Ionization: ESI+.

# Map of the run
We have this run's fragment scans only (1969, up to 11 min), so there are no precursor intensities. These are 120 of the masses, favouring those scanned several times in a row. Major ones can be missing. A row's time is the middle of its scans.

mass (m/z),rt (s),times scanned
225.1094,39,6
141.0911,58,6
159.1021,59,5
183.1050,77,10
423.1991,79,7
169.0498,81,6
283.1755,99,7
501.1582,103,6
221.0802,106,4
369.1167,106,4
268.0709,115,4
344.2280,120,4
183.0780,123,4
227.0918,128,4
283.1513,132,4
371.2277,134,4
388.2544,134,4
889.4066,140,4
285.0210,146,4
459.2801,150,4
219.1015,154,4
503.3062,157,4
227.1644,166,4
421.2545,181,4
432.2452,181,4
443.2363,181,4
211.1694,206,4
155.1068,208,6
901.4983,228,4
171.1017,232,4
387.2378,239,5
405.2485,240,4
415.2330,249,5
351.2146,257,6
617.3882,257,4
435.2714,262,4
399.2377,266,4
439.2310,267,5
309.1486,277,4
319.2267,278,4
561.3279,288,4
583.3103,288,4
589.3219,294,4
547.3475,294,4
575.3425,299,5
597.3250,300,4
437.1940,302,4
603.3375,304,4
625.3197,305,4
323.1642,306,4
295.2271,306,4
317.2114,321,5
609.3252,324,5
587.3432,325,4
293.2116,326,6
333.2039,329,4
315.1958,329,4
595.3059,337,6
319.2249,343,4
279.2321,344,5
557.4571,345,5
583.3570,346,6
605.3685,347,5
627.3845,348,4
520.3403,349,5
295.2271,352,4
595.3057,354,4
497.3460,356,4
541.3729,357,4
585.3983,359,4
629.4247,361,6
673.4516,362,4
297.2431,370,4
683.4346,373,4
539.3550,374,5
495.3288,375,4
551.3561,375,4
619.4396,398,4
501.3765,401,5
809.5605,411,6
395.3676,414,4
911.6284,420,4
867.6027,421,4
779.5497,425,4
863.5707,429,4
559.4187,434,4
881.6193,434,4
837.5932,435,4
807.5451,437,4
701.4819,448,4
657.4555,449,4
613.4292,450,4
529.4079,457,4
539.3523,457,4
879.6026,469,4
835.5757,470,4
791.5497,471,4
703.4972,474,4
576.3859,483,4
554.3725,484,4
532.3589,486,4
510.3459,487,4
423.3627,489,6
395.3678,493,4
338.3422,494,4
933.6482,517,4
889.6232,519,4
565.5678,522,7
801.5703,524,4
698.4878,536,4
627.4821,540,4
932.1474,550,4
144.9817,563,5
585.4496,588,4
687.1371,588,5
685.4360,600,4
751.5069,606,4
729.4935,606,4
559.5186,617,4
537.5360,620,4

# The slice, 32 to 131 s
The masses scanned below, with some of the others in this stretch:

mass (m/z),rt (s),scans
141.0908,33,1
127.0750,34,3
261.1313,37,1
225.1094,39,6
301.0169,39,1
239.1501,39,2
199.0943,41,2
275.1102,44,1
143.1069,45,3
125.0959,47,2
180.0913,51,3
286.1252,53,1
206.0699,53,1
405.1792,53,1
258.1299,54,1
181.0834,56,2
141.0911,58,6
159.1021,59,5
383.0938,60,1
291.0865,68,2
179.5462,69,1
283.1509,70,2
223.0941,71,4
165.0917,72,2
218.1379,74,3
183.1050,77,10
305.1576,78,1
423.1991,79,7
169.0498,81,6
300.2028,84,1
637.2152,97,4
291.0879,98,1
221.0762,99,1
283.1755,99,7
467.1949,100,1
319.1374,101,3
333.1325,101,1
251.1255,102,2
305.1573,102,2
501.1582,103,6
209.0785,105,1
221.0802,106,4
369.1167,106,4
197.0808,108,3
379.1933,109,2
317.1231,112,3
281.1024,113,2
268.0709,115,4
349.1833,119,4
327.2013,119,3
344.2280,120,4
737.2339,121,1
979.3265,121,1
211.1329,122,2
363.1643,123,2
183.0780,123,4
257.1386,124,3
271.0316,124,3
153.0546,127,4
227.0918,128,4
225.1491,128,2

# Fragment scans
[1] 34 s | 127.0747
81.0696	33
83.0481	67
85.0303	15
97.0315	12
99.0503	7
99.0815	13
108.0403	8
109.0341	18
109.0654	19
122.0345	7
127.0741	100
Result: Likely formula C7H10O2 ([M+H]+, ion C7H11O2+).

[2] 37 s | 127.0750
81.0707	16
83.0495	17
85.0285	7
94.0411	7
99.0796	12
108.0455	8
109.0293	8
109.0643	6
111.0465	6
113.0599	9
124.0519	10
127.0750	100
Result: The ion is C7H11O2+.
Structure candidates for C7H10O2 [M+H]+, most likely first:
32% 5-methylhex-4-ene-2,3-dione, CC(=O)C(=O)C=C(C)C
11% ethenyl 3-methylbut-2-enoate, C=COC(=O)C=C(C)C
57% something else
Fragment ions:
81.0707: C6H9+ (loss of CH2O2)
83.0495: C5H7O+ (loss of C2H4O)
85.0285: C4H5O2+ (loss of C3H6)
94.0411: C6H6O+•
99.0796: C6H11O+ (loss of CO)
109.0643: C7H9O+ (loss of H2O)
113.0599: C6H9O2+ (loss of CH2)
127.0750: C7H11O2+ (precursor)

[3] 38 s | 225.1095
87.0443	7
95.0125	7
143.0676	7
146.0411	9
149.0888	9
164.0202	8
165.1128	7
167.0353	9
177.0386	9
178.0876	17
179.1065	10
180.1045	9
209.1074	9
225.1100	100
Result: Low-mass fragments fit 87.0443 C4H7O2+. No formula scored well. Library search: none.

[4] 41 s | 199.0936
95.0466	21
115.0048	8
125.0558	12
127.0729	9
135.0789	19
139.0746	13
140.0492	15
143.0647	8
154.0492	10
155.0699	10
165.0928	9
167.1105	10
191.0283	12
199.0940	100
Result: Tentative composition C8H16NaO4+. A better scan would help confirm this.

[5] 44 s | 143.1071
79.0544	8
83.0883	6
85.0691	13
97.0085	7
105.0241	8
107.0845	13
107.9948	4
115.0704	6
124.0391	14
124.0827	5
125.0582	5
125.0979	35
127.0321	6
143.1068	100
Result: Likely formula C8H14O2 ([M+H]+, ion C8H15O2+).

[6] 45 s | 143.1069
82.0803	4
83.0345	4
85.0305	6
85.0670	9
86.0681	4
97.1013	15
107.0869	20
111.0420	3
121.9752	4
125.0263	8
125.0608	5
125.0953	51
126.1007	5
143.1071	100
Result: Likely formula C8H14O2 ([M+H]+, ion C8H15O2+). A better scan would help confirm this.
Structure candidates for C8H14O2 [M+H]+, most likely first:
11% gamma-Octanolactone, CCCCC1CCC(=O)O1
4% 4,6-dimethyloxepan-2-one, CC1COC(=O)CC(C)C1
3% 2,2,5,5-tetramethyloxolan-3-one, CC1(C)CC(=O)C(C)(C)O1
3% 4-hydroxy-6-methylhept-3-en-2-one, CC(=O)C=C(O)CC(C)C
79% something else
Fragment ions:
97.1013: C7H13+ (loss of CH2O2)
125.0953: C8H13O+ (loss of H2O)
143.1071: C8H15O2+ (precursor)

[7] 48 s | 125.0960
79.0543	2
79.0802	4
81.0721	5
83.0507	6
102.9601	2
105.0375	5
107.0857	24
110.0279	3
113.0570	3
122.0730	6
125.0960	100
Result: Elutes with scan 5, and the two masses fit one molecule, C8H14O2, as [M+H]+ there and [M+H-H2O]+ here. That would make the ion C8H13O+.

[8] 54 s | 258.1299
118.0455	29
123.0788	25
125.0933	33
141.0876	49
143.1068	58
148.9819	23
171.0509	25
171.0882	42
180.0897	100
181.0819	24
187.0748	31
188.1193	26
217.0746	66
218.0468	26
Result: Low-mass fragments fit 143.1068 C8H15O2+. No formula scored well. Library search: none.

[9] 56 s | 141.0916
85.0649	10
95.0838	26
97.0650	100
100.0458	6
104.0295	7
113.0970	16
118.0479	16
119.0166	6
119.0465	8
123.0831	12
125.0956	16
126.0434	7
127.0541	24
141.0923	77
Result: The ion is C8H13O2+. A better scan would help confirm this.
Fragment ions:
85.0649: C5H9O+ (loss of C3H4O)
97.0650: C6H9O+ (loss of C2H4O)
113.0970: C7H13O+ (loss of CO)
141.0923: C8H13O2+ (precursor)

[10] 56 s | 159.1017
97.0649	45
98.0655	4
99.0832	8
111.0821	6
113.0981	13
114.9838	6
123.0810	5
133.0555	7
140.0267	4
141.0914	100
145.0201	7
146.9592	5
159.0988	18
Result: Likely formula C8H14O3 ([M+H]+, ion C8H15O3+). A better scan would help confirm this.
Fragment ions:
97.0649: C6H9O+ (loss of C2H6O2)
123.0810: C8H11O+ (loss of 2 H2O)
141.0914: C8H13O2+ (loss of H2O)

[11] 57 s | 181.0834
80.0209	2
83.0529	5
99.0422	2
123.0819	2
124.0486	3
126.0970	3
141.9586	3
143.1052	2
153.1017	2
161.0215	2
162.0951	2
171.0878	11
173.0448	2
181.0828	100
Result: Comes out with scan 10, and together they fit one molecule, C8H14O3, as [M+H]+ there and [M+Na]+ here. That would make the ion C8H14NaO3+.

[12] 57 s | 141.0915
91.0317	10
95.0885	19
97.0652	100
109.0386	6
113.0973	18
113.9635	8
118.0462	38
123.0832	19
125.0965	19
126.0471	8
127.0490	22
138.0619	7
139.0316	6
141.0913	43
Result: Comes out with scan 10, and the two masses fit one molecule, C8H14O3, as [M+H]+ there and [M+H-H2O]+ here. That would make the ion C8H13O2+.

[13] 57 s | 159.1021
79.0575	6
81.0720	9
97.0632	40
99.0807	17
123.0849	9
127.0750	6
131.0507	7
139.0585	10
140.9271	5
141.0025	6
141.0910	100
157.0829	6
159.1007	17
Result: Likely formula C8H14O3 ([M+H]+, ion C8H15O3+). A better scan would help confirm this.
Fragment ions:
99.0807: C6H11O+ (loss of C2H4O2)
127.0750: C7H11O2+ (loss of CH4O)
141.0910: C8H13O2+ (loss of H2O)
159.1007: C8H15O3+ (precursor)

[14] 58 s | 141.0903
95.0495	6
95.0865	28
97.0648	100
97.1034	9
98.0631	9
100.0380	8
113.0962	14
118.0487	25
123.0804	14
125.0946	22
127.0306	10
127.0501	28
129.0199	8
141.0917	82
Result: Appears at about the same time as scan 10, and together they fit one molecule, C8H14O3, as [M+H]+ there and [M+H-H2O]+ here. So this ion is probably C8H13O2+.
Fragment ions:
95.0495: C6H7O+ (loss of C2H6O)
95.0865: C7H11+ (loss of CH2O2)
97.0648: C6H9O+ (loss of C2H4O)
113.0962: C7H13O+ (loss of CO)
123.0804: C8H11O+ (loss of H2O)
141.0917: C8H13O2+ (precursor)

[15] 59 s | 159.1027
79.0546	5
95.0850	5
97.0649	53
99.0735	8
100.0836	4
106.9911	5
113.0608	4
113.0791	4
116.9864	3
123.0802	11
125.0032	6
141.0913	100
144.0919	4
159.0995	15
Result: Mass differences fit H2O to 141.0913. Low-mass fragments fit 141.0913 C8H13O2+, 97.0649 C6H9O+, 95.0850 C7H11+. No formula scored well. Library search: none.

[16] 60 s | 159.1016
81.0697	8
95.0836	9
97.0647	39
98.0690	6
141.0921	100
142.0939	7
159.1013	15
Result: Likely formula C8H14O3 ([M+H]+, ion C8H15O3+). A better scan would help confirm this.
Fragment ions:
81.0697: C6H9+ (loss of C2H6O3)
97.0647: C6H9O+ (loss of C2H6O2)
141.0921: C8H13O2+ (loss of H2O)
159.1013: C8H15O3+ (precursor)

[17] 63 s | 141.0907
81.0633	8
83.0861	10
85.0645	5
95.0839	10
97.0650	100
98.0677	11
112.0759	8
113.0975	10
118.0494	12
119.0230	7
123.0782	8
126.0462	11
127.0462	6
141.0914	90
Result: Elutes with scan 10, and together they fit one molecule, C8H14O3, as [M+H]+ there and [M+H-H2O]+ here. The ion is then C8H13O2+.
Fragment ions:
83.0861: C6H11+ (loss of C2H2O2)
85.0645: C5H9O+ (loss of C3H4O)
97.0650: C6H9O+ (loss of C2H4O)
141.0914: C8H13O2+ (precursor)

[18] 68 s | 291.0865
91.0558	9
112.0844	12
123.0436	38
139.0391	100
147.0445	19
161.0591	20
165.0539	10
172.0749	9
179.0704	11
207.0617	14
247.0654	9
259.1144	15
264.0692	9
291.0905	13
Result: Likely formula C15H14O6 ([M+H]+, ion C15H15O6+). Class: Flavonoids.
Structure candidates for C15H14O6 [M+H]+, most likely first:
35% epicatechin, Oc1cc(O)c2c(c1)OC(c1ccc(O)c(O)c1)C(O)C2
7% 2-(2,3-dihydroxyphenyl)-3,4-dihydro-2H-chromene-3,5,7-triol, Oc1cc(O)c2c(c1)OC(c1cccc(O)c1O)C(O)C2
5% 3`,4,4`,5,7-Pentahydroxyflavan, Oc1cc(O)c2c(c1)OC(c1ccc(O)c(O)c1)CC2O
53% something else
Fragment ions:
123.0436: C7H7O2+ (loss of C8H8O4)
139.0391: C7H7O3+ (loss of C8H8O3)
147.0445: C9H7O2+ (loss of C6H8O4)
161.0591: C10H9O2+ (loss of C5H6O4)
165.0539: C9H9O3+ (loss of C6H6O3)
179.0704: C10H11O3+ (loss of C5H4O3)

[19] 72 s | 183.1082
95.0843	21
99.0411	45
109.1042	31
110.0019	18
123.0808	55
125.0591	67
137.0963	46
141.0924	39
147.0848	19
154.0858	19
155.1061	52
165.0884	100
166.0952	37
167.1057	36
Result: No formula scored well. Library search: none.

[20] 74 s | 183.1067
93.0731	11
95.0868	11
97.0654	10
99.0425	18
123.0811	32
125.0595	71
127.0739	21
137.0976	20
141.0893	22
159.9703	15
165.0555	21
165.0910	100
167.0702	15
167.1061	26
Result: No formula scored well. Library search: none.

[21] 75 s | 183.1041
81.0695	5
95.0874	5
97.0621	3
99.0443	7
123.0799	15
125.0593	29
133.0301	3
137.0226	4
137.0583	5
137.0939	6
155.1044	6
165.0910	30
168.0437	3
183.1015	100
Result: Likely formula C10H14O3 ([M+H]+, ion C10H15O3+).
Fragment ions:
81.0695: C6H9+ (loss of C4H6O3)
99.0443: C5H7O2+ (loss of C5H8O)
123.0799: C8H11O+ (loss of C2H4O2)
125.0593: C7H9O2+ (loss of C3H6O)
165.0910: C10H13O2+ (loss of H2O)
183.1015: C10H15O3+ (precursor)

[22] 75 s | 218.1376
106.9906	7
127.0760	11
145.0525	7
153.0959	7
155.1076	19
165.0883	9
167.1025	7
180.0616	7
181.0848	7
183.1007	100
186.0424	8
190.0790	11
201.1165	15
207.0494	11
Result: Likely formula C10H16O4 ([M+NH4]+, ion C10H20NO4+). A better scan would help confirm this.
Structure candidates for C10H16O4 [M+NH4]+, most likely first:
26% 6,9-dioxo-decanoic acid, CC(=O)CCC(=O)CCCCC(=O)O
4% 2-[1-(carboxymethyl)cyclohexyl]acetic acid, O=C(O)CC1(CC(=O)O)CCCCC1
70% something else
Fragment ions:
127.0760: C7H11O2+ (loss of C3H9NO2)
155.1076: C9H15O2+ (loss of CH5NO2)
183.1007: C10H15O3+ (loss of H2O + NH3)

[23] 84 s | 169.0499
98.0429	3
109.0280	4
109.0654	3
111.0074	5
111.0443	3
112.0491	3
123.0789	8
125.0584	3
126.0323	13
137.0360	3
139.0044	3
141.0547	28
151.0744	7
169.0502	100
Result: Likely formula C8H8O4 ([M+H]+, ion C8H9O4+).
Structure candidates for C8H8O4 [M+H]+, most likely first:
10% 2,6-Dimethoxyquinone, COC1=CC(=O)C=C(OC)C1=O
8% 3-methoxy-5-methylcyclohex-5-ene-1,2,4-trione, COC1C(=O)C(=O)C=C(C)C1=O
7% 3-hydroxy-4-methoxy-6-oxocyclohexa-2,4-diene-1-carbaldehyde, COC1=CC(=O)C(C=O)C=C1O
3% (2-hydroxy-3-methoxyphenyl) formate, COc1cccc(OC=O)c1O
72% something else
Fragment ions:
109.0280: C6H5O2+ (loss of C2H4O2)
111.0074: C5H3O3+ (loss of C3H6O)
111.0443: C6H7O2+ (loss of C2H2O2)
141.0547: C7H9O3+ (loss of CO)
169.0502: C8H9O4+ (precursor)

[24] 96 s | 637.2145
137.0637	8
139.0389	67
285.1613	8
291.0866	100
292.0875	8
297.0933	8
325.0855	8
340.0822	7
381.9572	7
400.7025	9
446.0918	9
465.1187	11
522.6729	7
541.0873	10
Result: Low-mass fragments fit 139.0389 C7H7O3+. No formula scored well. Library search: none.

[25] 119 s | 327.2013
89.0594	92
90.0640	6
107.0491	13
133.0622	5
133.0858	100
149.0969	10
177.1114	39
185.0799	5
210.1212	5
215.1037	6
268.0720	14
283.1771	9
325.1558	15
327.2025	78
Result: C14H30O8, seen as [M+H]+; assigned to heptaethylene glycol, OCCOCCOCCOCCOCCOCCOCCO. A better scan would help confirm this.
Structure candidates for C14H30O8 [M+H]+, most likely first:
93% heptaethylene glycol, OCCOCCOCCOCCOCCOCCOCCO
7% something else
Fragment ions:
89.0594: C4H9O2+
107.0491: C7H7O+
133.0858: C6H13O3+ (loss of C8H18O5)
149.0969: C10H13O+
177.1114: C8H17O4+ (loss of C6H14O4)
327.2025: C14H31O8+ (precursor)

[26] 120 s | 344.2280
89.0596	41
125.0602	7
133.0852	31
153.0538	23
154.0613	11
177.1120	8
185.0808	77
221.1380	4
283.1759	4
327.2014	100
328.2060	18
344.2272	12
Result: Comes out with scan 25, and together they fit one molecule, C14H30O8, as [M+H]+ there and [M+NH4]+ here. C14H30O8, seen as [M+NH4]+; assigned to heptaethylene glycol, OCCOCCOCCOCCOCCOCCOCCO. Class: Organooxygen compounds.
Structure candidates for C14H30O8 [M+NH4]+, most likely first:
91% heptaethylene glycol, OCCOCCOCCOCCOCCOCCOCCO
9% something else
Fragment ions:
89.0596: C4H9O2+
125.0602: C7H9O2+
133.0852: C6H13O3+
153.0538: C8H9O3+
177.1120: C8H17O4+
185.0808: C9H13O4+
283.1759: C12H27O7+ (loss of C2H7NO)
327.2014: C14H31O8+ (loss of NH3)
344.2272: C14H34NO8+ (precursor)

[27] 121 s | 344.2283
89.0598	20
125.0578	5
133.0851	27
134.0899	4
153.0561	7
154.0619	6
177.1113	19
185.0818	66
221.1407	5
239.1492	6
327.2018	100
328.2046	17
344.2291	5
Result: Appears at about the same time as scan 25, and the two masses fit one molecule, C14H30O8, as [M+H]+ there and [M+NH4]+ here. C14H30O8, seen as [M+NH4]+; assigned to heptaethylene glycol, OCCOCCOCCOCCOCCOCCOCCO. Class: Organooxygen compounds.
Structure candidates for C14H30O8 [M+NH4]+, most likely first:
93% heptaethylene glycol, OCCOCCOCCOCCOCCOCCOCCO
7% something else
Fragment ions:
89.0598: C4H9O2+
133.0851: C6H13O3+
177.1113: C8H17O4+
185.0818: C9H13O4+
239.1492: C10H23O6+ (loss of C4H11NO2)
327.2018: C14H31O8+ (loss of NH3)
344.2291: C14H34NO8+ (precursor)

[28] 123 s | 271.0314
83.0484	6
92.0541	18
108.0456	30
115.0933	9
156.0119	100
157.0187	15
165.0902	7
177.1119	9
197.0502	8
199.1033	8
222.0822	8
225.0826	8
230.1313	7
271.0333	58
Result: C9H10N4O2S2, seen as [M+H]+; assigned to sulfamethizole, Cc1nnc(NS(=O)(=O)c2ccc(N)cc2)s1. Class: Benzene and substituted derivatives.
Structure candidates for C9H10N4O2S2 [M+H]+, most likely first:
100% sulfamethizole, Cc1nnc(NS(=O)(=O)c2ccc(N)cc2)s1
0% something else
Fragment ions:
83.0484: C5H7O+ (loss of C4H4N4OS2)
156.0119: C6H6NO2S+ (loss of C3H5N3S)
157.0187: C4H5N4OS+ (loss of C5H6OS)
271.0333: C9H11N4O2S2+ (precursor)

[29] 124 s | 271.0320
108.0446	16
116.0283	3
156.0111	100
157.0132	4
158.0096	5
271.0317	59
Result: [M+H]+ of sulfamethizole (C9H10N4O2S2); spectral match. Cc1nnc(NS(=O)(=O)c2ccc(N)cc2)s1. Compound class: Benzenoids > Benzene and substituted derivatives.
Fragment ions:
108.0446: C6H6NO+ (loss of C3H5N3OS2)
116.0283: C3H6N3S+ (loss of C6H5NO2S)
156.0111: C6H6NO2S+ (loss of C3H5N3S)
158.0096: C6H8NS2+ (loss of C3H3N3O2)
271.0317: C9H11N4O2S2+ (precursor)

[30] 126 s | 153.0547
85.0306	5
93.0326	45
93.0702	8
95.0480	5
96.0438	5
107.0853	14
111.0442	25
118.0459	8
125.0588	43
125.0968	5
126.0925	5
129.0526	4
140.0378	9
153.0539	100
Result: The ion is C8H9O3+.
Structure candidates for C8H8O3 [M+H]+, most likely first:
24% Vanillin, COc1cc(C=O)ccc1O
4% (5-methylidene-4-oxocyclopent-2-en-1-yl) acetate, C=C1C(=O)C=CC1OC(C)=O
72% something else
Fragment ions:
93.0326: C6H5O+ (loss of C2H4O2)
111.0442: C6H7O2+ (loss of C2H2O)
125.0588: C7H9O2+ (loss of CO)
153.0539: C8H9O3+ (precursor)

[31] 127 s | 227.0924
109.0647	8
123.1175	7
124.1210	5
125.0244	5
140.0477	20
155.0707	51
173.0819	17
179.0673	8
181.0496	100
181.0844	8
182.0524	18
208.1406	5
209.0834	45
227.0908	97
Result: Likely formula C11H14O5 ([M+H]+, ion C11H15O5+). Class: Organooxygen compounds.
Structure candidates for C11H14O5 [M+H]+, most likely first:
33% COc1cc(C(=O)CCO)cc(OC)c1O
15% 3-hydroxy-1-(2-hydroxy-4,5-dimethoxyphenyl)propan-1-one, COc1cc(O)c(C(=O)CCO)cc1OC
6% 3-hydroxy-1-(3-hydroxy-4,5-dimethoxyphenyl)propan-1-one, COc1cc(C(=O)CCO)cc(O)c1OC
3% 3-hydroxy-1-(2-hydroxy-4,6-dimethoxyphenyl)propan-1-one, COc1cc(O)c(C(=O)CCO)c(OC)c1
43% something else
Fragment ions:
109.0647: C7H9O+ (loss of C4H6O4)
140.0477: C7H8O3+•
155.0707: C8H11O3+ (loss of C3H4O2)
173.0819: C8H13O4+ (loss of C3H2O)
181.0496: C9H9O4+ (loss of C2H6O)
227.0908: C11H15O5+ (precursor)

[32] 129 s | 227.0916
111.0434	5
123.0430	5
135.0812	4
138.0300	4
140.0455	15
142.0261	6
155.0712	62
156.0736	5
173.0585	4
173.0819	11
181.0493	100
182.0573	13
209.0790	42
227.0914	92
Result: Likely formula C11H14O5 ([M+H]+, ion C11H15O5+). Class: Organooxygen compounds.
Structure candidates for C11H14O5 [M+H]+, most likely first:
33% COc1cc(C(=O)CCO)cc(OC)c1O
15% 3-hydroxy-1-(2-hydroxy-4,5-dimethoxyphenyl)propan-1-one, COc1cc(O)c(C(=O)CCO)cc1OC
6% 3-hydroxy-1-(3-hydroxy-4,5-dimethoxyphenyl)propan-1-one, COc1cc(C(=O)CCO)cc(O)c1OC
3% 3-hydroxy-1-(2-hydroxy-4,6-dimethoxyphenyl)propan-1-one, COc1cc(O)c(C(=O)CCO)c(OC)c1
43% something else
Fragment ions:
111.0434: C6H7O2+ (loss of C5H8O3)
135.0812: C9H11O+ (loss of C2H4O4)
155.0712: C8H11O3+ (loss of C3H4O2)
173.0819: C8H13O4+ (loss of C3H2O)
181.0493: C9H9O4+ (loss of C2H6O)
182.0573: C9H10O4+•
227.0914: C11H15O5+ (precursor)

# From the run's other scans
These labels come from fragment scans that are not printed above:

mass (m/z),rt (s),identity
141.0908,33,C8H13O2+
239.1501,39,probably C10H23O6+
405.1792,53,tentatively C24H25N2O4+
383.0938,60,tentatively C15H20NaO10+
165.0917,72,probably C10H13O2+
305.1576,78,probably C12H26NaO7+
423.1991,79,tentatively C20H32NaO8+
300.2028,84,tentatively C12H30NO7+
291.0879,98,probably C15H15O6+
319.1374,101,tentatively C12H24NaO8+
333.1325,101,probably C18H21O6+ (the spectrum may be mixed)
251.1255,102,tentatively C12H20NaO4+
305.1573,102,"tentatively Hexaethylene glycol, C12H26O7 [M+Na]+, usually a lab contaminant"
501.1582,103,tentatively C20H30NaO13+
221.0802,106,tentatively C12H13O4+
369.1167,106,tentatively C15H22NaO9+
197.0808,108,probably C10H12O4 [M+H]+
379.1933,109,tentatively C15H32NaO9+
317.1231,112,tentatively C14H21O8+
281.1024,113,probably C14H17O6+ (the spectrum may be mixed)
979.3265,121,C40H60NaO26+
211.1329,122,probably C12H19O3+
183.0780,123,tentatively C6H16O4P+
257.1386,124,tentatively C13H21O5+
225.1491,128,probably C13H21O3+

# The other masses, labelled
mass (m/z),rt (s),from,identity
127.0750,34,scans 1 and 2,probably C7H10O2 [M+H]+
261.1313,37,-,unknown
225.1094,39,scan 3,unknown
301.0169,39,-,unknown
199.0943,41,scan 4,tentatively C8H16NaO4+
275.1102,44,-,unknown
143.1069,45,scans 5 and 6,probably C8H14O2 [M+H]+
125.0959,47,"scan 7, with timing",probably [M+H-H2O]+ of the molecule that gives 143.1069 (C8H14O2)
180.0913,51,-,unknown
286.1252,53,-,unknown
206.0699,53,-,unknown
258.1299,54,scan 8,unknown
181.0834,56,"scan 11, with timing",probably [M+Na]+ of the molecule that gives 159.1021 (C8H14O3)
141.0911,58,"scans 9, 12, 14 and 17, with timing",probably [M+H-H2O]+ of the molecule that gives 159.1021 (C8H14O3)
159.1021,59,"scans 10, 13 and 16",probably C8H14O3 [M+H]+
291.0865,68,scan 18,probably C15H14O6 [M+H]+
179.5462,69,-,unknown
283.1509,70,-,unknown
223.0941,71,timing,probably [M+Na]+ of the molecule that gives 218.1379 (C10H16O4)
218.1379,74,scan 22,probably C10H16O4 [M+NH4]+
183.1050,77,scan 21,probably C10H14O3 [M+H]+
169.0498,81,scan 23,probably C8H8O4 [M+H]+
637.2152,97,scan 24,unknown
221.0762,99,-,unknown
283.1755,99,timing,"probably [M+H]+ of the molecule that gives 305.1573 (tentatively Hexaethylene glycol), usually a lab contaminant"
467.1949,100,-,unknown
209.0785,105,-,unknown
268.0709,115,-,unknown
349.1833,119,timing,"probably [M+Na]+ of the molecule that gives 327.2013 (likely heptaethylene glycol), usually a lab contaminant"
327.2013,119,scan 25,"likely heptaethylene glycol, C14H30O8 [M+H]+, usually a lab contaminant"
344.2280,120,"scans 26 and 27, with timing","probably [M+NH4]+ of the molecule that gives 327.2013 (likely heptaethylene glycol), usually a lab contaminant"
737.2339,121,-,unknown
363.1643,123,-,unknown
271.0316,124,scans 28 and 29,"sulfamethizole, C9H10N4O2S2 [M+H]+, often an added standard"
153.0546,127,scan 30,C8H9O3+
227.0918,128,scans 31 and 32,probably C11H14O5 [M+H]+

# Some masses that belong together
- At 45 s, 2 masses probably come from one molecule, C8H14O2: 143.1069 [M+H]+ and 125.0959 [M+H-H2O]+.
- At 59 s, 3 masses probably come from one molecule, C8H14O3: 159.1021 [M+H]+, 181.0834 [M+Na]+ and 141.0911 [M+H-H2O]+.
- At 74 s, 2 masses probably come from one molecule, C10H16O4: 218.1379 [M+NH4]+ and 223.0941 [M+Na]+.
- At 102 s, 2 masses probably come from one molecule, tentatively Hexaethylene glycol (C12H26O7), usually a lab contaminant: 305.1573 [M+Na]+ and 283.1755 [M+H]+.
- At 119 s, 3 masses probably come from one molecule, likely heptaethylene glycol (C14H30O8), usually a lab contaminant: 327.2013 [M+H]+, 349.1833 [M+Na]+ and 344.2280 [M+NH4]+.